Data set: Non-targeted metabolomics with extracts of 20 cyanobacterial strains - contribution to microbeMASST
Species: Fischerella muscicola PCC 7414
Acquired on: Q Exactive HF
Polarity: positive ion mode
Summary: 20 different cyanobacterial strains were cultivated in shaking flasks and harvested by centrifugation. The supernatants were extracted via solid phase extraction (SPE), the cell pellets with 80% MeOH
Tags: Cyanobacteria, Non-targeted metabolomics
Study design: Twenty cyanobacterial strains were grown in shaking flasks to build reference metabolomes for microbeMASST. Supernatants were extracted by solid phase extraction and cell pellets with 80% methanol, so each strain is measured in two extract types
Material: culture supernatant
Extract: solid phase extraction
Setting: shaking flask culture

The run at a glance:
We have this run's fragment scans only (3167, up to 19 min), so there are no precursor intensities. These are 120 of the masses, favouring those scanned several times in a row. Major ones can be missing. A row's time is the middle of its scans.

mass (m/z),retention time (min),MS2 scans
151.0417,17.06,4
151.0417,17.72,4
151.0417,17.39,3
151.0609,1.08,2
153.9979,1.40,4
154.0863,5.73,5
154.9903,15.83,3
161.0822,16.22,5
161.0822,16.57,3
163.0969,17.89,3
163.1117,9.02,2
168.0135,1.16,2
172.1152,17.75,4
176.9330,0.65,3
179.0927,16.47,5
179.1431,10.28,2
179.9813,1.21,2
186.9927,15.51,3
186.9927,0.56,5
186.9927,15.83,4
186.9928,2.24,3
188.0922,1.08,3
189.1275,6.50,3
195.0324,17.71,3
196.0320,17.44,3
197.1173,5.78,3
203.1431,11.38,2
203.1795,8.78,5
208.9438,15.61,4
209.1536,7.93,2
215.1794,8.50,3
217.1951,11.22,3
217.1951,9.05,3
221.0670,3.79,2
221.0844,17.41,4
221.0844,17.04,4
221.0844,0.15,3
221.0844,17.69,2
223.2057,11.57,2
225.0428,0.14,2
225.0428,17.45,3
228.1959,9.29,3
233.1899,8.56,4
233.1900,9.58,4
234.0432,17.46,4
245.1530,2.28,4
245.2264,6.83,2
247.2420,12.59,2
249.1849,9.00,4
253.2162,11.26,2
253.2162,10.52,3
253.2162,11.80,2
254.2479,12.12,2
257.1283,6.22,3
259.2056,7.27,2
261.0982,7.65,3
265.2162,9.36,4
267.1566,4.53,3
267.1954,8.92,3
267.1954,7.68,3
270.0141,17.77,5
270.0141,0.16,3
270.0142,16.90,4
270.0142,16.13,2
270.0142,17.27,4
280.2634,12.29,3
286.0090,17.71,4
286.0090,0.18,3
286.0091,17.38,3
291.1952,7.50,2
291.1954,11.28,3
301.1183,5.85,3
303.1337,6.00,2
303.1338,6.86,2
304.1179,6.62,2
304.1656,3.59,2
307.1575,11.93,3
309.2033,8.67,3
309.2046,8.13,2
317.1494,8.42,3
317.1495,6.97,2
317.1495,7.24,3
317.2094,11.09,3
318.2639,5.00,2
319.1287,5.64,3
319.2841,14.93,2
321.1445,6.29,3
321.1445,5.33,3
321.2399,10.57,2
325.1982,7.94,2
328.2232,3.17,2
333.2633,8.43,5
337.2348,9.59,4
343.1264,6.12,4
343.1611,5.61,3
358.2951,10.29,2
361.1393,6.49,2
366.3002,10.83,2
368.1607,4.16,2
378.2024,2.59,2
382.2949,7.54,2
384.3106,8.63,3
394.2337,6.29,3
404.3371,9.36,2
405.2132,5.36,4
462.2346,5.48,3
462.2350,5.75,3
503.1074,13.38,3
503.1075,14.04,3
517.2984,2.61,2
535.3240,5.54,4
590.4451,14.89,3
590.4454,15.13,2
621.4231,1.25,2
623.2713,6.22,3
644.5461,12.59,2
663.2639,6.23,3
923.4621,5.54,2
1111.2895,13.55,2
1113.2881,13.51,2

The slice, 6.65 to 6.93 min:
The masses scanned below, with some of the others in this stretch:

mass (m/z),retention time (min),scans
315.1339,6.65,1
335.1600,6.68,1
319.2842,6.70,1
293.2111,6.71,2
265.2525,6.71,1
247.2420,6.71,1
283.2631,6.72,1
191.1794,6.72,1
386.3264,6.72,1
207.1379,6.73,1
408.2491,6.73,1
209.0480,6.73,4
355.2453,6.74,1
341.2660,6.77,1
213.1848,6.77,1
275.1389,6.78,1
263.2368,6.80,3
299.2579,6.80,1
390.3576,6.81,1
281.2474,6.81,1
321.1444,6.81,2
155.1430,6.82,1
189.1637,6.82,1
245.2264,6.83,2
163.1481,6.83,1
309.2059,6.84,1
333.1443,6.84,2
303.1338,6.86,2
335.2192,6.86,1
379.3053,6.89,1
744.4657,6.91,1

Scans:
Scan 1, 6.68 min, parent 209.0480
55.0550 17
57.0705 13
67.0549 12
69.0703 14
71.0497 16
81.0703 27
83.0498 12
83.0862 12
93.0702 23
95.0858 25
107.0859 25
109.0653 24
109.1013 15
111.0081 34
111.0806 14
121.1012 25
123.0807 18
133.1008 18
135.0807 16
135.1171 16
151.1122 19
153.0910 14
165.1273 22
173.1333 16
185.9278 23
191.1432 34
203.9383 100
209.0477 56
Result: Reads as inorganic or metal-containing ion. A better scan would help confirm this.

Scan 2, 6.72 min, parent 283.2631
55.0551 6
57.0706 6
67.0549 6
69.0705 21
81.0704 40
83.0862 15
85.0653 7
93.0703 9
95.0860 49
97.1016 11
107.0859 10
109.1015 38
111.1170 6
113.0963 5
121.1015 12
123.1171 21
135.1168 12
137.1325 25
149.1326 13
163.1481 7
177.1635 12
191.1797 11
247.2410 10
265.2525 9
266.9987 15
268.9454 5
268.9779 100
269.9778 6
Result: C18H35O2+; most likely C18H34O2 as [M+H]+. No structure assigned.
Peak assignments:
265.2525 C18H33O+ loss of H2O
149.1326 C11H17+
137.1325 C10H17+ loss of C8H18O2
135.1168 C10H15+
123.1171 C9H15+ loss of C9H20O2
121.1015 C9H13+
113.0963 C7H13O+ loss of C11H22O
111.1170 C8H15+ loss of C10H20O2
109.1015 C8H13+ loss of C10H22O2
107.0859 C8H11+
97.1016 C7H13+ loss of C11H22O2
95.0860 C7H11+ loss of C11H24O2
93.0703 C7H9+
85.0653 C5H9O+ loss of C13H26O
83.0862 C6H11+
81.0704 C6H9+
69.0705 C5H9+
67.0549 C5H7+
57.0706 C4H9+
55.0551 C4H7+

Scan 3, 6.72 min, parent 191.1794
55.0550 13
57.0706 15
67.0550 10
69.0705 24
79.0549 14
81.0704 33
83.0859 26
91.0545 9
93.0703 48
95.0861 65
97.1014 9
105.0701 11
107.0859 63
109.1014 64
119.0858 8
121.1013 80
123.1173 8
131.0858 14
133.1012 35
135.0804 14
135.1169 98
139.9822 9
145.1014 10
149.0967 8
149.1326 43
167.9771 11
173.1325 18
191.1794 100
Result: The ion is C14H23+.
Peak assignments:
191.1794 C14H23+ (precursor)
149.1326 C11H17+ loss of C3H6
135.1169 C10H15+ loss of C4H8
133.1012 C10H13+ loss of C4H10
123.1173 C9H15+ loss of C5H8
121.1013 C9H13+ loss of C5H10
119.0858 C9H11+ loss of C5H12
109.1014 C8H13+ loss of C6H10
107.0859 C8H11+ loss of C6H12
105.0701 C8H9+ loss of C6H14
97.1014 C7H13+ loss of C7H10
95.0861 C7H11+ loss of C7H12
93.0703 C7H9+ loss of C7H14
91.0545 C7H7+ loss of C7H16
83.0859 C6H11+ loss of C8H12
81.0704 C6H9+ loss of C8H14
79.0549 C6H7+ loss of C8H16
69.0705 C5H9+ loss of C9H14
67.0550 C5H7+ loss of C9H16
57.0706 C4H9+ loss of C10H14
55.0550 C4H7+ loss of C10H16

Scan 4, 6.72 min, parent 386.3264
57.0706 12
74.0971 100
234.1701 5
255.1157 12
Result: The ion is C22H44NO4+.
Peak assignments:
234.1701 C11H24NO4+ loss of C11H20
74.0971 C4H12N+
57.0706 C4H9+

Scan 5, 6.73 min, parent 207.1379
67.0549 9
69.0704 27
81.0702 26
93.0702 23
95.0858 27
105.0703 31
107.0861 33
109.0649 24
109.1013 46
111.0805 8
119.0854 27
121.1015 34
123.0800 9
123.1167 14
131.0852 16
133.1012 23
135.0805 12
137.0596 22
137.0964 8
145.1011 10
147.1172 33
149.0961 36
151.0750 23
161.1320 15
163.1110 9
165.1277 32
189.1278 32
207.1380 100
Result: The ion is C13H19O2+.
Peak assignments:
207.1380 C13H19O2+ (precursor)
189.1278 C13H17O+ loss of H2O
165.1277 C11H17O+ loss of C2H2O
161.1320 C12H17+ loss of CH2O2
151.0750 C9H11O2+ loss of C4H8
149.0961 C10H13O+ loss of C3H6O
147.1172 C11H15+ loss of C2H4O2
145.1011 C11H13+ loss of C2H6O2
137.0964 C9H13O+ loss of C4H6O
137.0596 C8H9O2+ loss of C5H10
135.0805 C9H11O+ loss of C4H8O
133.1012 C10H13+ loss of C3H6O2
131.0852 C10H11+ loss of C3H8O2
123.1167 C9H15+ loss of C4H4O2
123.0800 C8H11O+ loss of C5H8O
121.1015 C9H13+ loss of C4H6O2
119.0854 C9H11+ loss of C4H8O2
111.0805 C7H11O+ loss of C6H8O
109.1013 C8H13+ loss of C5H6O2
109.0649 C7H9O+ loss of C6H10O
107.0861 C8H11+ loss of C5H8O2
105.0703 C8H9+ loss of C5H10O2
95.0858 C7H11+ loss of C6H8O2
93.0702 C7H9+ loss of C6H10O2
81.0702 C6H9+ loss of C7H10O2
69.0704 C5H9+ loss of C8H10O2
67.0549 C5H7+ loss of C8H12O2

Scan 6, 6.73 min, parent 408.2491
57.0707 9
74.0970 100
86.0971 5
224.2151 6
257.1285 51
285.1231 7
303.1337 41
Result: Best ion formula, uncertain: C21H34N3O5+. This ion alone may not settle the call.
Peak assignments:
86.0971 C5H12N+
74.0970 C4H12N+
57.0707 C4H9+

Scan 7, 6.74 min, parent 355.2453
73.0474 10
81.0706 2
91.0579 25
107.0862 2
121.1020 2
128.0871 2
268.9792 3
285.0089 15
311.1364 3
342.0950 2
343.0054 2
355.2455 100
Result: Reads as siloxane background ion.

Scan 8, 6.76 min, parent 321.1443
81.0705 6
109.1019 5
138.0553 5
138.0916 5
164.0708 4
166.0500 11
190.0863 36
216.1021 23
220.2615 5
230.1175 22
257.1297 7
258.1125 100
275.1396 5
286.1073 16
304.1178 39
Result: The ion is C16H21N2O5+.
Peak assignments:
304.1178 C16H18NO5+ loss of NH3
286.1073 C16H16NO4+ loss of H2O + NH3
275.1396 C15H19N2O3+ loss of CH2O2
258.1125 C15H16NO3+ loss of CH5NO2
257.1297 C15H17N2O2+ loss of CH2O2 + H2O
230.1175 C14H16NO2+ loss of C2H5NO3
216.1021 C13H14NO2+ loss of C3H7NO3
190.0863 C11H12NO2+ loss of C5H9NO3
166.0500 C8H8NO3+ loss of C8H13NO2
164.0708 C9H10NO2+ loss of C7H11NO3
138.0916 C8H12NO+ loss of C8H9NO4
138.0553 C7H8NO2+ loss of C9H13NO3
109.1019 C8H13+
81.0705 C6H9+

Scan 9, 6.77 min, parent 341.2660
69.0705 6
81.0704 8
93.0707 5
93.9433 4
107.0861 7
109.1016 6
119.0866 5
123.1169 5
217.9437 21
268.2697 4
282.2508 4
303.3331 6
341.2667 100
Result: C18H38NaO4+; most likely C18H38O4 as [M+Na]+. No structure assigned. This ion alone may not settle the call.
Peak assignments:
341.2667 C18H38NaO4+ (precursor)
123.1169 C9H15+
119.0866 C9H11+
109.1016 C8H13+
107.0861 C8H11+
93.0707 C7H9+
81.0704 C6H9+
69.0705 C5H9+

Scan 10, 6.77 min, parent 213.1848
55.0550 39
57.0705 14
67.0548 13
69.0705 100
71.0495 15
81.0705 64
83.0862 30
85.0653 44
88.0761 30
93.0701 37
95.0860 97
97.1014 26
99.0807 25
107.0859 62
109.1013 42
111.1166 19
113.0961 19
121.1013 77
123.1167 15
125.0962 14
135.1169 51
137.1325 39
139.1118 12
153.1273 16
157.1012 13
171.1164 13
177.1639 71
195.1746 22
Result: The ion is C13H25O2+.
Peak assignments:
195.1746 C13H23O+ loss of H2O
177.1639 C13H21+ loss of 2 H2O
153.1273 C10H17O+ loss of C3H8O
139.1118 C9H15O+ loss of C4H10O
137.1325 C10H17+ loss of C3H8O2
135.1169 C10H15+
125.0962 C8H13O+ loss of C5H12O
123.1167 C9H15+ loss of C4H10O2
113.0961 C7H13O+ loss of C6H12O
111.1166 C8H15+ loss of C5H10O2
109.1013 C8H13+ loss of C5H12O2
107.0859 C8H11+
99.0807 C6H11O+ loss of C7H14O
97.1014 C7H13+ loss of C6H12O2
95.0860 C7H11+ loss of C6H14O2
93.0701 C7H9+
85.0653 C5H9O+ loss of C8H16O
83.0862 C6H11+ loss of C7H14O2
81.0705 C6H9+ loss of C7H16O2
71.0495 C4H7O+ loss of C9H18O
69.0705 C5H9+ loss of C8H16O2
67.0548 C5H7+ loss of C8H18O2
57.0705 C4H9+ loss of C9H16O2
55.0550 C4H7+ loss of C9H18O2
Structure candidates, most likely first:
0.04 13-Hydroxytridecanoic acid, O=C(O)CCCCCCCCCCCCO as [M+H-H2O]+
0.04 delta-Tridecalactone, CCCCCCCCC1CCCC(=O)O1 as [M+H]+
0.03 8-hydroxytridecanoic acid, CCCCCC(O)CCCCCCC(=O)O as [M+H-H2O]+
0.89 not listed

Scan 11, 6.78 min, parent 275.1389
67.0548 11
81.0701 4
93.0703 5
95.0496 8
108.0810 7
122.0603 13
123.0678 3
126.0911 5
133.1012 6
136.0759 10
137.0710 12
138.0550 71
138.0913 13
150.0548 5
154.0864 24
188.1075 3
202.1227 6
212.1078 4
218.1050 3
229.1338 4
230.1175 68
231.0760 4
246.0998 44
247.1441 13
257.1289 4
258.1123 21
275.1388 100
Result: The ion is C15H19N2O3+.
Peak assignments:
275.1388 C15H19N2O3+ (precursor)
258.1123 C15H16NO3+ loss of NH3
257.1289 C15H17N2O2+ loss of H2O
247.1441 C14H19N2O2+ loss of CO
246.0998 C13H14N2O3+•
230.1175 C14H16NO2+ loss of CH3NO
229.1338 C14H17N2O+ loss of CH2O2
212.1078 C14H14NO+ loss of CH5NO2
202.1227 C13H16NO+ loss of C2H3NO2
188.1075 C12H14NO+ loss of C3H5NO2
154.0864 C8H12NO2+ loss of C7H7NO
150.0548 C8H8NO2+ loss of C7H11NO
138.0913 C8H12NO+ loss of C7H7NO2
138.0550 C7H8NO2+ loss of C8H11NO
137.0710 C7H9N2O+ loss of C8H10O2
136.0759 C8H10NO+ loss of C7H9NO2
133.1012 C10H13+ loss of C5H6N2O3
126.0911 C7H12NO+ loss of C8H7NO2
122.0603 C7H8NO+ loss of C8H11NO2
108.0810 C7H10N+ loss of C8H9NO3
95.0496 C6H7O+ loss of C9H12N2O2
93.0703 C7H9+ loss of C8H10N2O3
81.0701 C6H9+ loss of C9H10N2O3
67.0548 C5H7+

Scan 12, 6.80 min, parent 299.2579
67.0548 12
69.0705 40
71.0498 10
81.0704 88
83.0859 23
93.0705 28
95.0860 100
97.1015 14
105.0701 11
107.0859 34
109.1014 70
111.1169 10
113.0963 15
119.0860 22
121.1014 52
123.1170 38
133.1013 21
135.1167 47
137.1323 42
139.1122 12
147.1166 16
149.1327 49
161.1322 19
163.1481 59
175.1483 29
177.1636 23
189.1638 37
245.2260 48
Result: The ion is C18H35O3+.
Peak assignments:
163.1481 C12H19+
161.1322 C12H17+
149.1327 C11H17+
147.1166 C11H15+
139.1122 C9H15O+ loss of C9H20O2
137.1323 C10H17+ loss of C8H18O3
135.1167 C10H15+
133.1013 C10H13+
123.1170 C9H15+ loss of C9H20O3
121.1014 C9H13+
119.0860 C9H11+
113.0963 C7H13O+ loss of C11H22O2
111.1169 C8H15+ loss of C10H20O3
109.1014 C8H13+ loss of C10H22O3
107.0859 C8H11+
105.0701 C8H9+
97.1015 C7H13+
95.0860 C7H11+
93.0705 C7H9+
83.0859 C6H11+
81.0704 C6H9+
71.0498 C4H7O+
69.0705 C5H9+
67.0548 C5H7+

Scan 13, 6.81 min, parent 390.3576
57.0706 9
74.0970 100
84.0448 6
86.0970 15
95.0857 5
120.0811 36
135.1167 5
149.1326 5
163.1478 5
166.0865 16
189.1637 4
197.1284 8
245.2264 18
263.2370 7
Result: Formula candidates: C22H48NO4+ 0.64. Assuming C22H48NO4+: assigned product ions: 189.1637 C14H21+, 163.1478 C12H19+, 149.1326 C11H17+, 135.1167 C10H15+, 95.0857 C7H11+, 57.0706 C4H9+.

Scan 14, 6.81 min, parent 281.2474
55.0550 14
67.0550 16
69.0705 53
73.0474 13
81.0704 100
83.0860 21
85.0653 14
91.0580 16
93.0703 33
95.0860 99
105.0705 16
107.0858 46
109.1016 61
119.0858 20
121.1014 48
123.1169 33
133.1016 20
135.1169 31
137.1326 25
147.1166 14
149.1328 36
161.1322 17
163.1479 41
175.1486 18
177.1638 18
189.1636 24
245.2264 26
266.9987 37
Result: The ion is C18H33O2+. Class: Fatty Acyls.
Peak assignments:
245.2264 C18H29+ loss of 2 H2O
177.1638 C13H21+ loss of C5H12O2
163.1479 C12H19+ loss of C6H14O2
149.1328 C11H17+ loss of C7H16O2
147.1166 C11H15+
137.1326 C10H17+ loss of C8H16O2
135.1169 C10H15+ loss of C8H18O2
133.1016 C10H13+
123.1169 C9H15+ loss of C9H18O2
121.1014 C9H13+ loss of C9H20O2
119.0858 C9H11+
109.1016 C8H13+ loss of C10H20O2
107.0858 C8H11+ loss of C10H22O2
105.0705 C8H9+
95.0860 C7H11+ loss of C11H22O2
93.0703 C7H9+ loss of C11H24O2
85.0653 C5H9O+ loss of C13H24O
83.0860 C6H11+ loss of C12H22O2
81.0704 C6H9+
69.0705 C5H9+
67.0550 C5H7+
55.0550 C4H7+

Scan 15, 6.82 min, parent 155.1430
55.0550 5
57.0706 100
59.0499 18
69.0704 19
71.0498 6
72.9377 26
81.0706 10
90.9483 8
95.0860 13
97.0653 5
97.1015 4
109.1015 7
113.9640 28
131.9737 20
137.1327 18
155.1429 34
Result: C10H19O+; most likely C10H18O as [M+H]+. No structure assigned.
Peak assignments:
155.1429 C10H19O+ (precursor)
137.1327 C10H17+ loss of H2O
109.1015 C8H13+ loss of C2H6O
97.1015 C7H13+ loss of C3H6O
97.0653 C6H9O+ loss of C4H10
95.0860 C7H11+ loss of C3H8O
81.0706 C6H9+ loss of C4H10O
71.0498 C4H7O+ loss of C6H12
69.0704 C5H9+ loss of C5H10O
59.0499 C3H7O+ loss of C7H12
57.0706 C4H9+ loss of C6H10O
55.0550 C4H7+ loss of C6H12O

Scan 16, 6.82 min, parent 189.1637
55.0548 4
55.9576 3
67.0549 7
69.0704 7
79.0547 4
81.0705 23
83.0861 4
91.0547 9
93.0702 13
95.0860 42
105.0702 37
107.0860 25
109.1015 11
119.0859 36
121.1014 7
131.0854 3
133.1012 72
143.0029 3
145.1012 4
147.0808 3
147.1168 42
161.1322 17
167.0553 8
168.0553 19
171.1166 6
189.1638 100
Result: The ion is C14H21+.
Peak assignments:
189.1638 C14H21+ (precursor)
161.1322 C12H17+ loss of C2H4
147.1168 C11H15+ loss of C3H6
145.1012 C11H13+ loss of C3H8
133.1012 C10H13+ loss of C4H8
131.0854 C10H11+ loss of C4H10
121.1014 C9H13+ loss of C5H8
119.0859 C9H11+ loss of C5H10
109.1015 C8H13+ loss of C6H8
107.0860 C8H11+ loss of C6H10
105.0702 C8H9+ loss of C6H12
95.0860 C7H11+ loss of C7H10
93.0702 C7H9+ loss of C7H12
91.0547 C7H7+ loss of C7H14
83.0861 C6H11+ loss of C8H10
81.0705 C6H9+ loss of C8H12
79.0547 C6H7+ loss of C8H14
69.0704 C5H9+ loss of C9H12
67.0549 C5H7+ loss of C9H14
55.0548 C4H7+ loss of C10H14

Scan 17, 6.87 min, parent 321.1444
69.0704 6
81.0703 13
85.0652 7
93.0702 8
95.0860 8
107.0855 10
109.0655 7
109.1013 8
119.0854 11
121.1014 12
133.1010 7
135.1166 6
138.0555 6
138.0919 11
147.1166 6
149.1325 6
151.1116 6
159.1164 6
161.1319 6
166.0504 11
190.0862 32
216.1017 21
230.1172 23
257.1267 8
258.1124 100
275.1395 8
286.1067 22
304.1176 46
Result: The ion is C16H21N2O5+.
Peak assignments:
275.1395 C15H19N2O3+ loss of CH2O2
258.1124 C15H16NO3+ loss of CH5NO2
216.1017 C13H14NO2+ loss of C3H7NO3
190.0862 C11H12NO2+ loss of C5H9NO3
166.0504 C8H8NO3+ loss of C8H13NO2
159.1164 C12H15+ loss of C4H6N2O5
151.1116 C10H15O+ loss of C6H6N2O4
149.1325 C11H17+ loss of C5H4N2O5
147.1166 C11H15+ loss of C5H6N2O5
138.0919 C8H12NO+ loss of C8H9NO4
138.0555 C7H8NO2+ loss of C9H13NO3
135.1166 C10H15+ loss of C6H6N2O5
133.1010 C10H13+ loss of C6H8N2O5
121.1014 C9H13+
119.0854 C9H11+
109.1013 C8H13+
109.0655 C7H9O+
107.0855 C8H11+
95.0860 C7H11+
93.0702 C7H9+
85.0652 C5H9O+
81.0703 C6H9+
69.0704 C5H9+

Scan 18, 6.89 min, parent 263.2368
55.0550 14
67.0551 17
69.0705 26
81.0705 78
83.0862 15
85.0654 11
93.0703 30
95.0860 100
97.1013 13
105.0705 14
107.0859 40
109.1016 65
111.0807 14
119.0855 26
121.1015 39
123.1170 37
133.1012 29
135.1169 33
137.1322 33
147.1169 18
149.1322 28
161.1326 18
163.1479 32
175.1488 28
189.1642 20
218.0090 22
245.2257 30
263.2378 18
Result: The ion is C18H31O+. Class: Prenol lipids.
Peak assignments:
263.2378 C18H31O+ (precursor)
189.1642 C14H21+ loss of C4H10O
175.1488 C13H19+ loss of C5H12O
163.1479 C12H19+ loss of C6H12O
161.1326 C12H17+ loss of C6H14O
149.1322 C11H17+ loss of C7H14O
147.1169 C11H15+ loss of C7H16O
137.1322 C10H17+ loss of C8H14O
135.1169 C10H15+ loss of C8H16O
133.1012 C10H13+ loss of C8H18O
123.1170 C9H15+ loss of C9H16O
121.1015 C9H13+ loss of C9H18O
119.0855 C9H11+ loss of C9H20O
111.0807 C7H11O+ loss of C11H20
109.1016 C8H13+ loss of C10H18O
107.0859 C8H11+ loss of C10H20O
105.0705 C8H9+ loss of C10H22O
97.1013 C7H13+ loss of C11H18O
95.0860 C7H11+ loss of C11H20O
93.0703 C7H9+ loss of C11H22O
85.0654 C5H9O+ loss of C13H22
83.0862 C6H11+ loss of C12H20O
81.0705 C6H9+ loss of C12H22O
69.0705 C5H9+ loss of C13H22O
67.0551 C5H7+ loss of C13H24O
55.0550 C4H7+
Structure candidates for C18H30O [M+H]+, most likely first:
0.09 CC(=O)CCC1(C)C(C)CC=C2C1CCCC2(C)C
0.08 C=C1CCC2C(C)(C)CCCC2(C)C1CCC(C)=O
0.04 CC(=O)CCC1(C)C(C)CCC2(C)C(C)=CCCC21
0.03 6-methyl-8-(2,6,6-trimethylcyclohexen-1-yl)oct-5-en-2-one, CC(=O)CCC=C(C)CCC1=C(C)CCCC1(C)C
0.76 not listed

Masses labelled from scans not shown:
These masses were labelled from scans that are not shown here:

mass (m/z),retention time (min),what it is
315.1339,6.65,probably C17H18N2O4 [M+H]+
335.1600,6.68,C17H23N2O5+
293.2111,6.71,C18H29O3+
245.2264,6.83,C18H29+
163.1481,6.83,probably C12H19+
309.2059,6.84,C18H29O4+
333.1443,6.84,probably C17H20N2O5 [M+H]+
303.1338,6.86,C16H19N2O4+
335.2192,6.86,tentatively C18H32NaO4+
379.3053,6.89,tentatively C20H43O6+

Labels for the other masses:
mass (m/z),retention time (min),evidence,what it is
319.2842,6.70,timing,probably [M+H]+ of the molecule that gives 341.2660 (C18H38O4)
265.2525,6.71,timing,probably [M+H-H2O]+ of the molecule that gives 283.2631 (C18H34O2)
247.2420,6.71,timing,probably [M+H-2H2O]+ of the molecule that gives 283.2631 (C18H34O2)
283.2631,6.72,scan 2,probably C18H34O2 [M+H]+
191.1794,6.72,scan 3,C14H23+
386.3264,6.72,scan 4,C22H44NO4+
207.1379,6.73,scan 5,C13H19O2+
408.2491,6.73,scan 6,tentatively C21H34N3O5+
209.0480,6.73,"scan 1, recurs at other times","probably an inorganic or metal-containing ion (perhaps background, or a peak's tail)"
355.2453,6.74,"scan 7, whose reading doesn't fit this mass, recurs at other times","no label (perhaps background, or a peak's tail)"
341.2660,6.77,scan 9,probably C18H38O4 [M+Na]+
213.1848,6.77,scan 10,C13H25O2+
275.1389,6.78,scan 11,C15H19N2O3+
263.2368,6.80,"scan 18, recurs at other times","C18H31O+ (perhaps background, or a peak's tail)"
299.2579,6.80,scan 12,C18H35O3+
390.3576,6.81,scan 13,no label
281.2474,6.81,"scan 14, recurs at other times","C18H33O2+ (perhaps background, or a peak's tail)"
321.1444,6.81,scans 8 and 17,C16H21N2O5+
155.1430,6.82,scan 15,probably C10H18O [M+H]+
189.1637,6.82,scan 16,C14H21+
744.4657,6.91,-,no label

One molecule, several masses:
- At 6.72 min, 3 masses probably come from one molecule, C18H34O2: 283.2631 [M+H]+, 265.2525 [M+H-H2O]+ and 247.2420 [M+H-2H2O]+.
- At 6.77 min, 2 masses probably come from one molecule, C18H38O4: 341.2660 [M+Na]+ and 319.2842 [M+H]+.